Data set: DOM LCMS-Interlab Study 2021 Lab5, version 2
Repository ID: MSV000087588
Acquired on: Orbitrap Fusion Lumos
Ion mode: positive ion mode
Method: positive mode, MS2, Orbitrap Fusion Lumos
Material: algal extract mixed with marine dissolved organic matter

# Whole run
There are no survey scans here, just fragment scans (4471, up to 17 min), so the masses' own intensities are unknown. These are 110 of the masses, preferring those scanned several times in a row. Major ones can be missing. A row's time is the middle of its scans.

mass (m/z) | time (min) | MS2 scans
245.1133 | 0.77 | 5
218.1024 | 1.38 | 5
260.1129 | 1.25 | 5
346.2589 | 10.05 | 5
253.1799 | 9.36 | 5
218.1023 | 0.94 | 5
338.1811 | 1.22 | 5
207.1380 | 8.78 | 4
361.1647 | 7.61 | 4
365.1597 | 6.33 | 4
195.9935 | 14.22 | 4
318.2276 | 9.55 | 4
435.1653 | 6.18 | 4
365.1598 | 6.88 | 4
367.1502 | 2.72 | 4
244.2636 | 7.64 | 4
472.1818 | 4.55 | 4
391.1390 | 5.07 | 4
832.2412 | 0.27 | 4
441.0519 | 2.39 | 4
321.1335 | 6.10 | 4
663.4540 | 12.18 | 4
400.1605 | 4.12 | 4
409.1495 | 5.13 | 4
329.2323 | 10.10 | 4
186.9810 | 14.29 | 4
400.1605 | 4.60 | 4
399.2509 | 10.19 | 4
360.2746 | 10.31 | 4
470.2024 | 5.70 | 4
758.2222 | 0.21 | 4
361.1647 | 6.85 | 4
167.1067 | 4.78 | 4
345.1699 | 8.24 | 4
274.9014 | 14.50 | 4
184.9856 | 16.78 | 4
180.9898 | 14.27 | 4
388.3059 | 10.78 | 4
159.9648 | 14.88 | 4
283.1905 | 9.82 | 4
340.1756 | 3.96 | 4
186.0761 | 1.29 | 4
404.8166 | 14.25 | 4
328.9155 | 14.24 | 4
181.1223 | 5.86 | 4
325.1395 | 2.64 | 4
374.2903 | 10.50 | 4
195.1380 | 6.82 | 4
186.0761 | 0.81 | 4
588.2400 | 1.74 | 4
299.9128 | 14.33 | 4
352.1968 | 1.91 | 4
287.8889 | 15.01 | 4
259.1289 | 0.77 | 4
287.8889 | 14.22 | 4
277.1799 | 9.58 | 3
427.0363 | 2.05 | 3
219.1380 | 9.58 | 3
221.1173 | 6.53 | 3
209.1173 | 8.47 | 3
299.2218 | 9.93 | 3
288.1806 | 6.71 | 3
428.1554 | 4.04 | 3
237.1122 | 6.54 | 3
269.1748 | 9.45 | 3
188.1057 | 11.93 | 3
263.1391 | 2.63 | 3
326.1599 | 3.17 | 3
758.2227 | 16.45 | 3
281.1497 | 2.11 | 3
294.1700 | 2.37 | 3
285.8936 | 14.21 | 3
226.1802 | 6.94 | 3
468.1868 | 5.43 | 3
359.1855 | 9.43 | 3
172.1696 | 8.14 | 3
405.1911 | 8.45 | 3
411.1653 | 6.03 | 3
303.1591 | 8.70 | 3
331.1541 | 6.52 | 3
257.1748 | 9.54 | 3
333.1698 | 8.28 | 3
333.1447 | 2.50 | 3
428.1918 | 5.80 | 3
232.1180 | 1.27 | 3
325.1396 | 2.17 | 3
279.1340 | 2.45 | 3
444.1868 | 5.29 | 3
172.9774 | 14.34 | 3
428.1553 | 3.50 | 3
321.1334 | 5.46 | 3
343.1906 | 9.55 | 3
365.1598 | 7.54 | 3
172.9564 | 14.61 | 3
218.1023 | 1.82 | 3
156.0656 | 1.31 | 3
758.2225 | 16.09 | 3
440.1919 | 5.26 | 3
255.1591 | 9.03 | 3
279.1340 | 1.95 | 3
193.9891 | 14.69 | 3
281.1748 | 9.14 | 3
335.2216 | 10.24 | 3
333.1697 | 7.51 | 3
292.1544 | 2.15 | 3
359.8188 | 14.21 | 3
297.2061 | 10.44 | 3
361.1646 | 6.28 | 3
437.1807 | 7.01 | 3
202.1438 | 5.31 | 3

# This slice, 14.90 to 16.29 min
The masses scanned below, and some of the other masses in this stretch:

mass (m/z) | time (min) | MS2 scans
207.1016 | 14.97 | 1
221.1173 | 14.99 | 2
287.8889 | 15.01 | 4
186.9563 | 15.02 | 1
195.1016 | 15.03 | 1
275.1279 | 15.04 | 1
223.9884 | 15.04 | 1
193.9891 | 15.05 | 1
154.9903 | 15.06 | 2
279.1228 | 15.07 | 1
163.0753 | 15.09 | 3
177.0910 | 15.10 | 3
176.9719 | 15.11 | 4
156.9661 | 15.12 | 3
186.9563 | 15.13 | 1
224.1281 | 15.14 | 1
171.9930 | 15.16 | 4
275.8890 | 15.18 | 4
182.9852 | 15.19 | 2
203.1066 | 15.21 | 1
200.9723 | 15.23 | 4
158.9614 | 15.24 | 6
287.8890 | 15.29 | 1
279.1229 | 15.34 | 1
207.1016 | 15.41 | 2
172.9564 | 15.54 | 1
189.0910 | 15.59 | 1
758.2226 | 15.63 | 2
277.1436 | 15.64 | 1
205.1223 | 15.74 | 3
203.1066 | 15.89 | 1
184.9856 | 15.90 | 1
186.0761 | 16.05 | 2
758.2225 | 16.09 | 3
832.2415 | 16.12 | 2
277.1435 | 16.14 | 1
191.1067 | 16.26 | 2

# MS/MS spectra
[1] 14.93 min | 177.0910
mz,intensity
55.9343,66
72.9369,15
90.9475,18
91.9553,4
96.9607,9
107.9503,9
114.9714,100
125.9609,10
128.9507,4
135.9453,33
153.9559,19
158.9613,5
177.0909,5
Ion formula C11H13O2+; adduct and structure open. Another ion of the same compound would help confirm this. Much of the strong signal is not assigned to this ion.

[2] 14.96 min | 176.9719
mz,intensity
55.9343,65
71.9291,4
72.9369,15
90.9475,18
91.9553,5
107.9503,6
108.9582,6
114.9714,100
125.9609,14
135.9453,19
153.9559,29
Likely inorganic or metal-containing ion. Confidence 0.80.

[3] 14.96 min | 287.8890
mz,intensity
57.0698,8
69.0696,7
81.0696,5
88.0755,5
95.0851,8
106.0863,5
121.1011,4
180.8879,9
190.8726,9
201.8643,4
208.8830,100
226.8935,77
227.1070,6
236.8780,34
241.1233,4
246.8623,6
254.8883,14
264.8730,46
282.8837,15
Likely inorganic or metal-containing ion. Confidence 0.80.

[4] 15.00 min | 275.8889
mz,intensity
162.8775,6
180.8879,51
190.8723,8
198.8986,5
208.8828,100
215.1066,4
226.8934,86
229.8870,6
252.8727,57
Likely inorganic or metal-containing ion. Confidence 0.80.

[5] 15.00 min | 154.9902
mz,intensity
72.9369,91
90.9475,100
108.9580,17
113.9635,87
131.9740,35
Likely inorganic or metal-containing ion. Confidence 0.80.

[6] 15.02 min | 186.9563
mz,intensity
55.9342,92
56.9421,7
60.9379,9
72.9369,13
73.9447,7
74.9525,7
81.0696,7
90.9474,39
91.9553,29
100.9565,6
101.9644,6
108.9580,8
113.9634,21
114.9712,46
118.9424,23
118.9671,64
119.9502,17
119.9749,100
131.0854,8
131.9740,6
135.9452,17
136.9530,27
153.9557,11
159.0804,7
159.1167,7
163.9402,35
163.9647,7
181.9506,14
Likely inorganic or metal-containing ion. Confidence 0.80.

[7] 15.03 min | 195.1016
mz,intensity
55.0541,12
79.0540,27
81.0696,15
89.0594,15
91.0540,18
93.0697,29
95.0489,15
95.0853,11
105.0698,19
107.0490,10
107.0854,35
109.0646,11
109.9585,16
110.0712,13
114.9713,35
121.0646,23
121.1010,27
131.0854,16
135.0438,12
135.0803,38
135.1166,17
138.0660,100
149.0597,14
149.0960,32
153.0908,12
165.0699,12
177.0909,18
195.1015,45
Ion C11H15O3+, likely [M+H]+ of C11H14O3; structure open. Confidence 0.86.
Peaks:
- 55.0541: C4H7+
- 79.0540: C6H7+
- 81.0696: C6H9+
- 91.0540: C7H7+
- 93.0697: C7H9+
- 95.0489: C6H7O+
- 95.0853: C7H11+
- 105.0698: C8H9+ loss of C3H6O3
- 107.0490: C7H7O+ loss of C4H8O2
- 107.0854: C8H11+ loss of C3H4O3
- 109.0646: C7H9O+ loss of C4H6O2
- 121.0646: C8H9O+ loss of C3H6O2
- 121.1010: C9H13+ loss of C2H2O3
- 131.0854: C10H11+ loss of CH2O2 + H2O
- 135.0438: C8H7O2+ loss of C3H8O
- 135.0803: C9H11O+ loss of C2H4O2
- 149.0597: C9H9O2+ loss of C2H6O
- 149.0960: C10H13O+ loss of CH2O2
- 153.0908: C9H13O2+ loss of C2H2O
- 177.0909: C11H13O2+ loss of H2O
- 195.1015: C11H15O3+ (precursor)

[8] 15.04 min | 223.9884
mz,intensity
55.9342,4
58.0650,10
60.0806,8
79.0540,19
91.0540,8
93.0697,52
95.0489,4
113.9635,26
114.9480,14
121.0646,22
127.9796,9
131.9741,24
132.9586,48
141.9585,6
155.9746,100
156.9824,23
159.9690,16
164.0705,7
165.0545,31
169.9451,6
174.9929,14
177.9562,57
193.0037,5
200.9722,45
Likely inorganic or metal-containing ion. Confidence 0.80.

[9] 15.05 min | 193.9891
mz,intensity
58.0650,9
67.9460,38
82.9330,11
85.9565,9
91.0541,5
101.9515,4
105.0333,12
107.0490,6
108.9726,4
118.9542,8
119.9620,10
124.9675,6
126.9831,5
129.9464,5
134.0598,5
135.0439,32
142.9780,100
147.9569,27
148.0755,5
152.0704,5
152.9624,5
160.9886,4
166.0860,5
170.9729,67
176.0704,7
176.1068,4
Unassigned.

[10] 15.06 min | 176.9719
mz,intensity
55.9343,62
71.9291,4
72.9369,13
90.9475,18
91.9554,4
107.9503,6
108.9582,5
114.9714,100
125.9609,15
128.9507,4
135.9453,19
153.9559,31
Likely inorganic or metal-containing ion. Confidence 0.80.

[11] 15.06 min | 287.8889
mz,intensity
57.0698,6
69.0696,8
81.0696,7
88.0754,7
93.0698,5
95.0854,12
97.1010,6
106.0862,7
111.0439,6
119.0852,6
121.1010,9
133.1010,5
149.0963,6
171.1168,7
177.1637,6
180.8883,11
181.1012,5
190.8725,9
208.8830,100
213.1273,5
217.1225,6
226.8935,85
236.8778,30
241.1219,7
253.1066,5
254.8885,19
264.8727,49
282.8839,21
Likely inorganic or metal-containing ion. Confidence 0.80.

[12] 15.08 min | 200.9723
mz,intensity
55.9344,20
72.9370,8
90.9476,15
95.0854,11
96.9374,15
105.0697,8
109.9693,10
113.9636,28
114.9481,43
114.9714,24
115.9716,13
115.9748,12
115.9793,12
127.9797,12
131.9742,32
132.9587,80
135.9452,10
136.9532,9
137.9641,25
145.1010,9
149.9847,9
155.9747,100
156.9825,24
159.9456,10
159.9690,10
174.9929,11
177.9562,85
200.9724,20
Likely inorganic or metal-containing ion. Confidence 0.80.

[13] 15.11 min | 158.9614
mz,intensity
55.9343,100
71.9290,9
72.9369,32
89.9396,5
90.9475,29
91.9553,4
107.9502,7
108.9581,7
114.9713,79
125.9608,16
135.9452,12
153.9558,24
Likely salt cluster ion. Confidence 0.80.

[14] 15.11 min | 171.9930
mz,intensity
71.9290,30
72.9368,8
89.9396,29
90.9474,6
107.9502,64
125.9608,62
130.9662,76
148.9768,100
Likely inorganic or metal-containing ion. Confidence 0.80.

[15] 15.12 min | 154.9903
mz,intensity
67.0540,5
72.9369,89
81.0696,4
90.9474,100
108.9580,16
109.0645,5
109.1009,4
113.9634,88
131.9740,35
Likely inorganic or metal-containing ion. Confidence 0.80.

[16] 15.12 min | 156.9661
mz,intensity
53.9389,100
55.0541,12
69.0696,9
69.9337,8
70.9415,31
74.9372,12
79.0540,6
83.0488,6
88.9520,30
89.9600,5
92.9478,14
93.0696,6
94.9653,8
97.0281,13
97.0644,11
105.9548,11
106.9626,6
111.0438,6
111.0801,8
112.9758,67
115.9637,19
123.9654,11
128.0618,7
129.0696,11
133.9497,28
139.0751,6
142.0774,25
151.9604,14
Mass differences fit CO2 to 112.9758.

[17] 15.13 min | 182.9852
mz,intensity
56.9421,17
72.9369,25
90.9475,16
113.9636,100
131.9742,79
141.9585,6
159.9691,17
Likely inorganic or metal-containing ion. Confidence 0.80.

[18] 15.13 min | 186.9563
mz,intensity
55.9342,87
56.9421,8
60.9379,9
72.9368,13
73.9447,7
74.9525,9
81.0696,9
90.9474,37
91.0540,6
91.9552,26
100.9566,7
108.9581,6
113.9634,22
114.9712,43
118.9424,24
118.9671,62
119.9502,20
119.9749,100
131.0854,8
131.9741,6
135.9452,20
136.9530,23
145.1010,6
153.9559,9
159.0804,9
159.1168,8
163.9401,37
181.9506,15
Likely inorganic or metal-containing ion. Confidence 0.80.

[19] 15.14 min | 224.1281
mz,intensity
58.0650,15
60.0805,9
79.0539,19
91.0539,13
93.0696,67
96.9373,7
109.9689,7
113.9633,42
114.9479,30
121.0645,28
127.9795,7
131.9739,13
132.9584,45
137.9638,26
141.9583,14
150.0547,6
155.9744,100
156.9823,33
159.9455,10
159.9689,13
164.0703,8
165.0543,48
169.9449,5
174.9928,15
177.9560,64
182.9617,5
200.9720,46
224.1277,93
Tentative composition C12H18NO3+. Much of the strong signal is not assigned to this ion.

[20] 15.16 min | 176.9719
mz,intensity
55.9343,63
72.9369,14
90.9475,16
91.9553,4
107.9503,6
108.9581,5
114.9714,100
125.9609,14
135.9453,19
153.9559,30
Likely inorganic or metal-containing ion. Confidence 0.80.

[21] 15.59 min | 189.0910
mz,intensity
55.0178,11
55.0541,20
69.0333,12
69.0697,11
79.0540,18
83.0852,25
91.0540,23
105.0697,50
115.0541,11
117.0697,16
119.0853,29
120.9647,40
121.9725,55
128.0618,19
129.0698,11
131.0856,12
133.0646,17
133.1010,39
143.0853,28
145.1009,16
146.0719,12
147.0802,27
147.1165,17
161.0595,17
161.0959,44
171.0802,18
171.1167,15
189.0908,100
Ion formula C12H13O2+; adduct and structure open. Confidence 1.00.
Peaks:
- 55.0178: C3H3O+
- 55.0541: C4H7+
- 69.0333: C4H5O+
- 69.0697: C5H9+
- 79.0540: C6H7+
- 91.0540: C7H7+ loss of C5H6O2
- 105.0697: C8H9+ loss of C4H4O2
- 115.0541: C9H7+ loss of C3H6O2
- 117.0697: C9H9+ loss of C3H4O2
- 119.0853: C9H11+ loss of C3H2O2
- 128.0618: C10H8+•
- 129.0698: C10H9+ loss of C2H4O2
- 131.0856: C10H11+ loss of C2H2O2
- 133.0646: C9H9O+ loss of C3H4O
- 133.1010: C10H13+ loss of C2O2
- 143.0853: C11H11+ loss of CH2O2
- 145.1009: C11H13+ loss of CO2
- 146.0719: C10H10O+•
- 147.0802: C10H11O+ loss of C2H2O
- 161.0595: C10H9O2+ loss of C2H4
- 161.0959: C11H13O+ loss of CO
- 171.0802: C12H11O+ loss of H2O
- 189.0908: C12H13O2+ (precursor)

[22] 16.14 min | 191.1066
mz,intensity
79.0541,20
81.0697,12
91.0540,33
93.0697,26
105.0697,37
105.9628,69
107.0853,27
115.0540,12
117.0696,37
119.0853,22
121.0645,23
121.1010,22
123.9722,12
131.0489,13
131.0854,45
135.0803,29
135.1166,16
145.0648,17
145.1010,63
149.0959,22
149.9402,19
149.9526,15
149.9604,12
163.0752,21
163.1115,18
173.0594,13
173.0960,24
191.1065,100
Ion formula C12H15O2+; adduct and structure open. Confidence 1.00.
Peaks:
- 79.0541: C6H7+
- 81.0697: C6H9+
- 91.0540: C7H7+
- 93.0697: C7H9+ loss of C5H6O2
- 105.0697: C8H9+ loss of C4H6O2
- 107.0853: C8H11+ loss of C4H4O2
- 115.0540: C9H7+ loss of C3H8O2
- 117.0696: C9H9+ loss of C3H6O2
- 119.0853: C9H11+ loss of C3H4O2
- 121.0645: C8H9O+ loss of C4H6O
- 121.1010: C9H13+ loss of C3H2O2
- 131.0489: C9H7O+ loss of C3H8O
- 131.0854: C10H11+ loss of C2H4O2
- 135.0803: C9H11O+ loss of C3H4O
- 135.1166: C10H15+ loss of C2O2
- 145.0648: C10H9O+ loss of C2H6O
- 145.1010: C11H13+ loss of CH2O2
- 149.0959: C10H13O+ loss of C2H2O
- 163.0752: C10H11O2+ loss of C2H4
- 163.1115: C11H15O+ loss of CO
- 173.0960: C12H13O+ loss of H2O
- 191.1065: C12H15O2+ (precursor)

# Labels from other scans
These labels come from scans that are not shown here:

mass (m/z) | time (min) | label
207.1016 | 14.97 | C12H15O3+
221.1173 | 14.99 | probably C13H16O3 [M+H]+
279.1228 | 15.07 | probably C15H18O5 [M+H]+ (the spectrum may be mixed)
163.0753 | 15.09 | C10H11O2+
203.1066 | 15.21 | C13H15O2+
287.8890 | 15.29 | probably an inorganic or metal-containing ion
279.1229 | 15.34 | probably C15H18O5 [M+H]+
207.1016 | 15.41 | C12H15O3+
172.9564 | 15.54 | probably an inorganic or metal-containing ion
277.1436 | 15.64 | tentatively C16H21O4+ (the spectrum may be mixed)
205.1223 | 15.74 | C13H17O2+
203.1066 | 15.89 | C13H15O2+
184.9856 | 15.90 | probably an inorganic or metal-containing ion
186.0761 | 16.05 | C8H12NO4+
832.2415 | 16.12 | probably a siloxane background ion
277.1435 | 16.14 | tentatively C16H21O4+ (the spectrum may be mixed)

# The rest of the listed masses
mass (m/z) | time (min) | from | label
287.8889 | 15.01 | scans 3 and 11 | probably an inorganic or metal-containing ion
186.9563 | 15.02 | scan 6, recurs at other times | probably an inorganic or metal-containing ion (perhaps background, or a peak's tail)
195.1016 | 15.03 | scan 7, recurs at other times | probably C11H14O3 [M+H]+ (perhaps background, or a peak's tail)
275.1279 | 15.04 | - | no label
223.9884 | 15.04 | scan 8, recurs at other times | probably an inorganic or metal-containing ion (perhaps background, or a peak's tail)
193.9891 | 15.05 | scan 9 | no label
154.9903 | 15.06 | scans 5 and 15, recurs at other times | probably an inorganic or metal-containing ion (perhaps background, or a peak's tail)
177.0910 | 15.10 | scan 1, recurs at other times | probably C11H13O2+ (the spectrum may be mixed) (perhaps background, or a peak's tail)
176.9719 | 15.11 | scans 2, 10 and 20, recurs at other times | probably an inorganic or metal-containing ion (perhaps background, or a peak's tail)
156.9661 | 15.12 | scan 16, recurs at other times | no label (perhaps background, or a peak's tail)
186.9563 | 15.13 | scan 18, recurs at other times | probably an inorganic or metal-containing ion (perhaps background, or a peak's tail)
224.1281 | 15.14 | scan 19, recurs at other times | tentatively C12H18NO3+ (the spectrum may be mixed) (perhaps background, or a peak's tail)
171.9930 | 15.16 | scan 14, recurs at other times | probably an inorganic or metal-containing ion (perhaps background, or a peak's tail)
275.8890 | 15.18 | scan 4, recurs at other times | probably an inorganic or metal-containing ion (perhaps background, or a peak's tail)
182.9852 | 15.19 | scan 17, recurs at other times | probably an inorganic or metal-containing ion (perhaps background, or a peak's tail)
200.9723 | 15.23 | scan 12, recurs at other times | probably an inorganic or metal-containing ion (perhaps background, or a peak's tail)
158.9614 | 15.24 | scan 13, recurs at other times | probably a salt cluster ion (perhaps background, or a peak's tail)
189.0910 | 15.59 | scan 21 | C12H13O2+
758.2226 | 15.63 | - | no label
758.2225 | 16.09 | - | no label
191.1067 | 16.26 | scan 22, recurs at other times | C12H15O2+ (perhaps background, or a peak's tail)